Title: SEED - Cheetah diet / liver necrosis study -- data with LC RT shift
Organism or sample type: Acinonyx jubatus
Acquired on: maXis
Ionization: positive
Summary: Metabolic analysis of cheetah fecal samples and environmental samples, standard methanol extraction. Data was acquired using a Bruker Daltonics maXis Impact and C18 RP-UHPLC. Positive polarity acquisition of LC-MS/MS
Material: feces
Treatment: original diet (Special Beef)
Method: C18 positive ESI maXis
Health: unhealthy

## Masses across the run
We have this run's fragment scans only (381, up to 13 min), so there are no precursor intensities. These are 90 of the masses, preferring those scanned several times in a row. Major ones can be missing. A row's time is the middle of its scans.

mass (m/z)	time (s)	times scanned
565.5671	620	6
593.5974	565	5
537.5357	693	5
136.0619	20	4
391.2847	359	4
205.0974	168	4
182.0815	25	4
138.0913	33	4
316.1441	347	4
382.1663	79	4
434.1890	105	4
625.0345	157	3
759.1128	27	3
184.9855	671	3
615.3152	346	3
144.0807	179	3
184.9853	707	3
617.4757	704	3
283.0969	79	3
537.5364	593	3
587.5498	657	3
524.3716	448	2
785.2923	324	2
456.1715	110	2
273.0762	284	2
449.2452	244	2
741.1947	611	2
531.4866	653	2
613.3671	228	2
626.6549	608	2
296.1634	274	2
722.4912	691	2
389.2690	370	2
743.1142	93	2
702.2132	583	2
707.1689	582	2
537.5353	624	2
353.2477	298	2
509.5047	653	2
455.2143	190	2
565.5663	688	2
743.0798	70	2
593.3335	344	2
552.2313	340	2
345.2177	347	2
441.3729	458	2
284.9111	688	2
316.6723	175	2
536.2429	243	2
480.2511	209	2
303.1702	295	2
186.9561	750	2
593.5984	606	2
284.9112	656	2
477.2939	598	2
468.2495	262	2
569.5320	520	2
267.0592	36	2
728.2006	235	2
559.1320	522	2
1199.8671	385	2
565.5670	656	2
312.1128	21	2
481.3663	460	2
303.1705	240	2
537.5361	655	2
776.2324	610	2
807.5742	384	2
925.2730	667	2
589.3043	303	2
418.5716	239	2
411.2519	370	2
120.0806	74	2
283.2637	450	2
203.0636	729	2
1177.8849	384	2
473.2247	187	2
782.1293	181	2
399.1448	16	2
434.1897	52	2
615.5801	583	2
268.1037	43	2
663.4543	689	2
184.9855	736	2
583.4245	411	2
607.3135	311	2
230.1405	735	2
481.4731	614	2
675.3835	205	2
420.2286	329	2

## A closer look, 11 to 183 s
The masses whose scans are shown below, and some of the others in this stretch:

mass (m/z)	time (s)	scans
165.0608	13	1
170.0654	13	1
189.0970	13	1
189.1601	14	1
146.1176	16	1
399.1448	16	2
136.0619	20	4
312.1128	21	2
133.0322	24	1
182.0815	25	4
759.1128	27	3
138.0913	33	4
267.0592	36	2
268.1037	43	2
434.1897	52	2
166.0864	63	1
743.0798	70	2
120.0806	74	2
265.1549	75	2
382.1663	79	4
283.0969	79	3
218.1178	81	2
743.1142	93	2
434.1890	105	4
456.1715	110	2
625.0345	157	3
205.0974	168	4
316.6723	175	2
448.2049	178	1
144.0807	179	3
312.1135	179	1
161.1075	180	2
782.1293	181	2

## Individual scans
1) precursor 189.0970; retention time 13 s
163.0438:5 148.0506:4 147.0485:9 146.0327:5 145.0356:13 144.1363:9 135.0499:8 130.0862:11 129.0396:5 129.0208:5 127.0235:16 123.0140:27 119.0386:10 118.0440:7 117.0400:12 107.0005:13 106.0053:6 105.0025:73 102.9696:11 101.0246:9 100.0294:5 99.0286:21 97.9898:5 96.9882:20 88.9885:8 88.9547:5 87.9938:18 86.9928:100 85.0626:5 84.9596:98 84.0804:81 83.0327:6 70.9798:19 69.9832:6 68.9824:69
No confident formula. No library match.

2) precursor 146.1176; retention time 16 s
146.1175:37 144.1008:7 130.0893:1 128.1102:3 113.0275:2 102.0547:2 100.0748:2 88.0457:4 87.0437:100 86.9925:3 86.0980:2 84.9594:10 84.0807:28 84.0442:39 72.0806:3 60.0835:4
[M]+ of C7H16NO2; best candidate, uncertain: Acetylcholine, CC(=O)OCC[N+](C)(C)C.
Ranked candidates for C7H16NO2 [M]+: Acetylcholine, CC(=O)OCC[N+](C)(C)C 0.56; Deoxycarnitine, C[N+](C)(C)CCCC(=O)O 0.09; none of these 0.35
Assigned peaks: 84.0442 = C4H6NO+; 84.0807 = C5H10N+ loss of C2H6O2; 87.0437 = C4H7O2+ loss of C3H9N; 146.1175 = C7H16NO2+ precursor

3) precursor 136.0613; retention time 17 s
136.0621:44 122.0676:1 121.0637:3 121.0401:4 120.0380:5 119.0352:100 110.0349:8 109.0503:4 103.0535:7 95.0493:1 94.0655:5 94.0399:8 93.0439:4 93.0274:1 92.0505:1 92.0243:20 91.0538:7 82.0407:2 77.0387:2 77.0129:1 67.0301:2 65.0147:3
Tentative composition C5H6N5+. A better scan would help confirm this.
Assigned peaks: 92.0243 = C4H2N3+ loss of CH4N2; 94.0399 = C4H4N3+ loss of CH2N2; 119.0352 = C5H3N4+ loss of NH3; 136.0621 = C5H6N5+ precursor

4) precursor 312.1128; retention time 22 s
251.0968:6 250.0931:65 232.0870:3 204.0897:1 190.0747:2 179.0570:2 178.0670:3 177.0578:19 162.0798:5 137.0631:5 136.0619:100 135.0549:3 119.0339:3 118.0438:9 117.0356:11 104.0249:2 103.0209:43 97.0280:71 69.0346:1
[M]+ of C12H18N5O3S, probably 5'-(dimethylsulfonio)-5'-deoxyadenosine, C[S+](C)CC1OC(n2cnc3c(N)ncnc32)C(O)C1O.
Ranked candidates for C12H18N5O3S [M]+: 5'-(dimethylsulfonio)-5'-deoxyadenosine, C[S+](C)CC1OC(n2cnc3c(N)ncnc32)C(O)C1O 0.73; none of these 0.27
Assigned peaks: 97.0280 = C5H5O2+; 103.0209 = C4H7OS+; 118.0438 = C3H8N3S+; 136.0619 = C5H6N5+ protonated adenine; 177.0578 = C7H13O3S+; 250.0931 = C10H12N5O3+ loss of C2H6S

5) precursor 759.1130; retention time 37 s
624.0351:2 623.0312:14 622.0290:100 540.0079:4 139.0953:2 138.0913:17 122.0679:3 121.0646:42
Fragments with one fitting formula: 138.0913 C8H12NO+, 121.0646 C8H9O+. No confident formula. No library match.

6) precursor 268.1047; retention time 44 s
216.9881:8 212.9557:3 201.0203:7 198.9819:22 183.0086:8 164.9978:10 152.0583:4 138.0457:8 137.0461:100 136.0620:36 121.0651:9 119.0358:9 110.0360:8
Tentatively Adenosine, Nc1ncnc2c1ncn2C1OC(CO)C(O)C1O or a related isomer (C10H13N5O4, [M+H]+). Class: Purine nucleosides.
Ranked candidates for C10H13N5O4 [M+H]+: Adenosine, Nc1ncnc2c1ncn2C1OC(CO)C(O)C1O 0.38; none of these 0.62
Assigned peaks: 119.0358 = C5H3N4+; 136.0620 = C5H6N5+; 137.0461 = C5H5N4O+

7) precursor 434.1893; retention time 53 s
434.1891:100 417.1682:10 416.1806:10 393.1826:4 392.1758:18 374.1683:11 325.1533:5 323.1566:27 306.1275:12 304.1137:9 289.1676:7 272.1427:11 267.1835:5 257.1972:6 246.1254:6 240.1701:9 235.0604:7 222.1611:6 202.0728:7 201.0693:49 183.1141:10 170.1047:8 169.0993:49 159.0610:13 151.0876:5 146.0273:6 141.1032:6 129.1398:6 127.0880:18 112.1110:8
Tentative composition C17H32N5O4S2+. A better scan would help confirm this.

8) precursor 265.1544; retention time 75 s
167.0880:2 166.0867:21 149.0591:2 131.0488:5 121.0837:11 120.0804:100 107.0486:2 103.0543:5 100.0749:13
Tentatively 2-(5-aminopentanoylamino)-3-phenylpropanoic acid, NCCCCC(=O)NC(Cc1ccccc1)C(=O)O or a related isomer (C14H20N2O3, [M+H]+). Class: Carboxylic acids and derivatives.
Ranked candidates for C14H20N2O3 [M+H]+: 2-(5-aminopentanoylamino)-3-phenylpropanoic acid, NCCCCC(=O)NC(Cc1ccccc1)C(=O)O 0.24; 2-(4-aminopentanoylamino)-3-phenylpropanoic acid, CC(N)CCC(=O)NC(Cc1ccccc1)C(=O)O 0.11; 2-[(4-amino-2-methylbutanoyl)amino]-3-phenylpropanoic acid, CC(CCN)C(=O)NC(Cc1ccccc1)C(=O)O 0.04; none of these 0.61
Assigned peaks: 100.0749 = C5H10NO+; 103.0543 = C8H7+; 120.0804 = C8H10N+; 131.0488 = C9H7O+; 166.0867 = C9H12NO2+ loss of C5H9NO

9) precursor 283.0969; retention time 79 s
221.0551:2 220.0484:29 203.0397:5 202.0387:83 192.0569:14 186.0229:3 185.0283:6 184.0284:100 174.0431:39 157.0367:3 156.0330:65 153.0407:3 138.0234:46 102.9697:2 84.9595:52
Probably not a sample metabolite as such: calcium adduct ion, CaC11H19N2O4+.

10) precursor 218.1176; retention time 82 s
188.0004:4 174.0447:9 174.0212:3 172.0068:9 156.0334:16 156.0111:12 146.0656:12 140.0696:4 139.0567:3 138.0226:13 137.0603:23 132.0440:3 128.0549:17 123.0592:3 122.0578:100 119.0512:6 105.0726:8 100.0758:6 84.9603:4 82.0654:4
Fragments with one fitting formula: 137.0603 C8H9O2+, 100.0758 C5H10NO+. No confident formula. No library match.

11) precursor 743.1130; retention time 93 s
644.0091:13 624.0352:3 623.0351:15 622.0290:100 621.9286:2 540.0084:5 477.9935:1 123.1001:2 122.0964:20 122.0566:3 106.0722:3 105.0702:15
Fragments with one fitting formula: 122.0964 C8H12N+, 105.0702 C8H9+. No confident formula. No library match.

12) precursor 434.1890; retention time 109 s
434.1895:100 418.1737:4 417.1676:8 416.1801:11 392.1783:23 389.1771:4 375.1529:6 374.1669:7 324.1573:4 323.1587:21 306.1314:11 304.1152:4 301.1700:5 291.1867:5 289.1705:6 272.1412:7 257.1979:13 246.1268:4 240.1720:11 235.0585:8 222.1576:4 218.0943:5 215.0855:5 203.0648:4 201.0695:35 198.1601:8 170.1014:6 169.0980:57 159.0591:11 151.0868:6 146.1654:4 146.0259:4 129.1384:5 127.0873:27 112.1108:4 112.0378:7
Likely formula C17H31N5O4S2 ([M+H]+, ion C17H32N5O4S2+). Class: Carboxylic acids and derivatives.
Assigned peaks: 127.0873 = C6H11N2O+; 129.1384 = C7H17N2+; 146.1654 = C7H20N3+; 151.0868 = C8H11N2O+; 159.0591 = C6H11N2OS+; 169.0980 = C8H13N2O2+; 198.1601 = C10H20N3O+; 246.1268 = C10H20N3O2S+; 257.1979 = C12H25N4O2+; 301.1700 = C13H25N4O2S+; 304.1152 = C12H22N3O2S2+; 324.1573 = C16H26N3S2+; 374.1669 = C15H28N5O2S2+ loss of C2H4O2; 392.1783 = C15H30N5O3S2+ loss of C2H2O; 416.1801 = C17H30N5O3S2+ loss of H2O; 434.1895 = C17H32N5O4S2+ precursor

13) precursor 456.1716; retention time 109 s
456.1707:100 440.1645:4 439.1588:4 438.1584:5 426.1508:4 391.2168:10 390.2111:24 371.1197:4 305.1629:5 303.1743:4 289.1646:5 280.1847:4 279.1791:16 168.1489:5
Likely formula C17H31N5O4S2 ([M+Na]+, ion C17H31N5NaO4S2+). This ion alone may not settle the call.
Assigned peaks: 168.1489 = C9H18N3+; 279.1791 = C12H24N4NaO2+; 303.1743 = C14H27N2O3S+; 390.2111 = C17H29N5NaO4+ loss of H2S2; 438.1584 = C17H29N5NaO3S2+ loss of H2O; 456.1707 = C17H31N5NaO4S2+ precursor

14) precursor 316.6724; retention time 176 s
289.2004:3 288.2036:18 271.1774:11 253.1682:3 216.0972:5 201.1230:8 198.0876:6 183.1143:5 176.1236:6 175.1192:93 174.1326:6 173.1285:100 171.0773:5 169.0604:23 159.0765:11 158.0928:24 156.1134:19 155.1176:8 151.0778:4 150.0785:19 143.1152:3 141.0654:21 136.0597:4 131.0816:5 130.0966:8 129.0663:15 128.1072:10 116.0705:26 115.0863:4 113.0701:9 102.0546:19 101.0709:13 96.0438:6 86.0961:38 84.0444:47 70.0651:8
Fragments with one fitting formula: 116.0705 C5H10NO2+, 113.0701 C5H9N2O+, 102.0546 C4H8NO2+, 101.0709 C4H9N2O+, 86.0961 C5H12N+, 84.0444 C4H6NO+, 70.0651 C4H8N+. Possible markers: 86.0961 (leucine or isoleucine immonium), 84.0444 (glutamate or glutamine fragment). No confident formula. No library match.

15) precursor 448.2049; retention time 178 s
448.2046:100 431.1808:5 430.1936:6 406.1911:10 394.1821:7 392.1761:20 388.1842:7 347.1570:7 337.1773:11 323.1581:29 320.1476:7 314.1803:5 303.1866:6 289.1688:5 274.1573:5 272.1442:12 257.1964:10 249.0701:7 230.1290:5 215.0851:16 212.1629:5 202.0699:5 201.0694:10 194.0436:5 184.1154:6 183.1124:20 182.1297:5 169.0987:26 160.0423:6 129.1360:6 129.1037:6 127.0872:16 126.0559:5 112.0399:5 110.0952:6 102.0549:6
Precursor loses H2O to 430.1936, C2H4O2 to 388.1842. Fragments with one fitting formula: 127.0872 C6H11N2O+, 112.0399 C5H6NO2+, 102.0549 C4H8NO2+. No confident formula. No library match.

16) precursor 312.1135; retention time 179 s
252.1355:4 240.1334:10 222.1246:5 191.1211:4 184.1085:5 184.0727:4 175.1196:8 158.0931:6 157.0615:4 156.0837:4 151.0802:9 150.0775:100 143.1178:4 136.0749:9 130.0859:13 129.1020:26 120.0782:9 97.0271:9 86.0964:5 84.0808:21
Fragments with one fitting formula: 86.0964 C5H12N+, 84.0808 C5H10N+. Possible markers: 84.0808 (lysine or pipecolate immonium). No confident formula. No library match.

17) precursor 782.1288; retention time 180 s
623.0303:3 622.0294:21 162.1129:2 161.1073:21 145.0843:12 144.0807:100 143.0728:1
Fragments with one fitting formula: 161.1073 C10H13N2+, 144.0807 C10H10N+. No confident formula. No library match.

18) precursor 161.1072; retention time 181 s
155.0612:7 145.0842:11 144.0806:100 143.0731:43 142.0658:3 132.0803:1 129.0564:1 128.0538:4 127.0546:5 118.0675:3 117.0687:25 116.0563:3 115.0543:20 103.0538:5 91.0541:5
[M+H]+ of C10H12N2, probably Tryptamine, NCCc1c[nH]c2ccccc12.
Ranked candidates for C10H12N2 [M+H]+: Tryptamine, NCCc1c[nH]c2ccccc12 0.83; none of these 0.17
Assigned peaks: 91.0541 = C7H7+ loss of C3H6N2; 103.0538 = C8H7+ loss of C2H6N2; 115.0543 = C9H7+ loss of CH6N2; 143.0731 = C10H9N+•; 144.0806 = C10H10N+ loss of NH3

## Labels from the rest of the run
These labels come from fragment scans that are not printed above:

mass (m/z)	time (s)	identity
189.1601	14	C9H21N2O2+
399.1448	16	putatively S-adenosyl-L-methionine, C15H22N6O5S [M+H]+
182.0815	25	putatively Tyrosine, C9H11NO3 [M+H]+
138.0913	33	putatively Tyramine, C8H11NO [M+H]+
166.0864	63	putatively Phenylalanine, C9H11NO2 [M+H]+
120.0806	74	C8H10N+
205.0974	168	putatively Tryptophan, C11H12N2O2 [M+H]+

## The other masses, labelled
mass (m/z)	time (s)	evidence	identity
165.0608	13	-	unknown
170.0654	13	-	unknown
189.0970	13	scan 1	unknown
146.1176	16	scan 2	tentatively Acetylcholine, C7H16NO2 [M]+
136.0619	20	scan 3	tentatively C5H6N5+
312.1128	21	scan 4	likely 5'-(dimethylsulfonio)-5'-deoxyadenosine, C12H18N5O3S [M]+
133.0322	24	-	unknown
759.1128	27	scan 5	unknown
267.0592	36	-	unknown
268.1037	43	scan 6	tentatively Adenosine or an isomer, C10H13N5O4 [M+H]+
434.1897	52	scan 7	tentatively C17H32N5O4S2+
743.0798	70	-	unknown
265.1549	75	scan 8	tentatively 2-(5-aminopentanoylamino)-3-phenylpropanoic acid or an isomer, C14H20N2O3 [M+H]+
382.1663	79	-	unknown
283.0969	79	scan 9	probably a calcium adduct ion
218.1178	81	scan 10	unknown
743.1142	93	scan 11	unknown
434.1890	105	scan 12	probably C17H31N5O4S2 [M+H]+
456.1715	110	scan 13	probably C17H31N5O4S2 [M+Na]+
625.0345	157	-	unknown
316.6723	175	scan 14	unknown
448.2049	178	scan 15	unknown
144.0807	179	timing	probably [M+H-NH3]+ of the molecule that gives 161.1075 (likely Tryptamine)
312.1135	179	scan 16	unknown
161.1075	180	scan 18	likely Tryptamine, C10H12N2 [M+H]+
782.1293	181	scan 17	unknown

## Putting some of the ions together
- At 180 s, 2 masses probably come from one molecule, likely Tryptamine (C10H12N2): 161.1075 [M+H]+ and 144.0807 [M+H-NH3]+.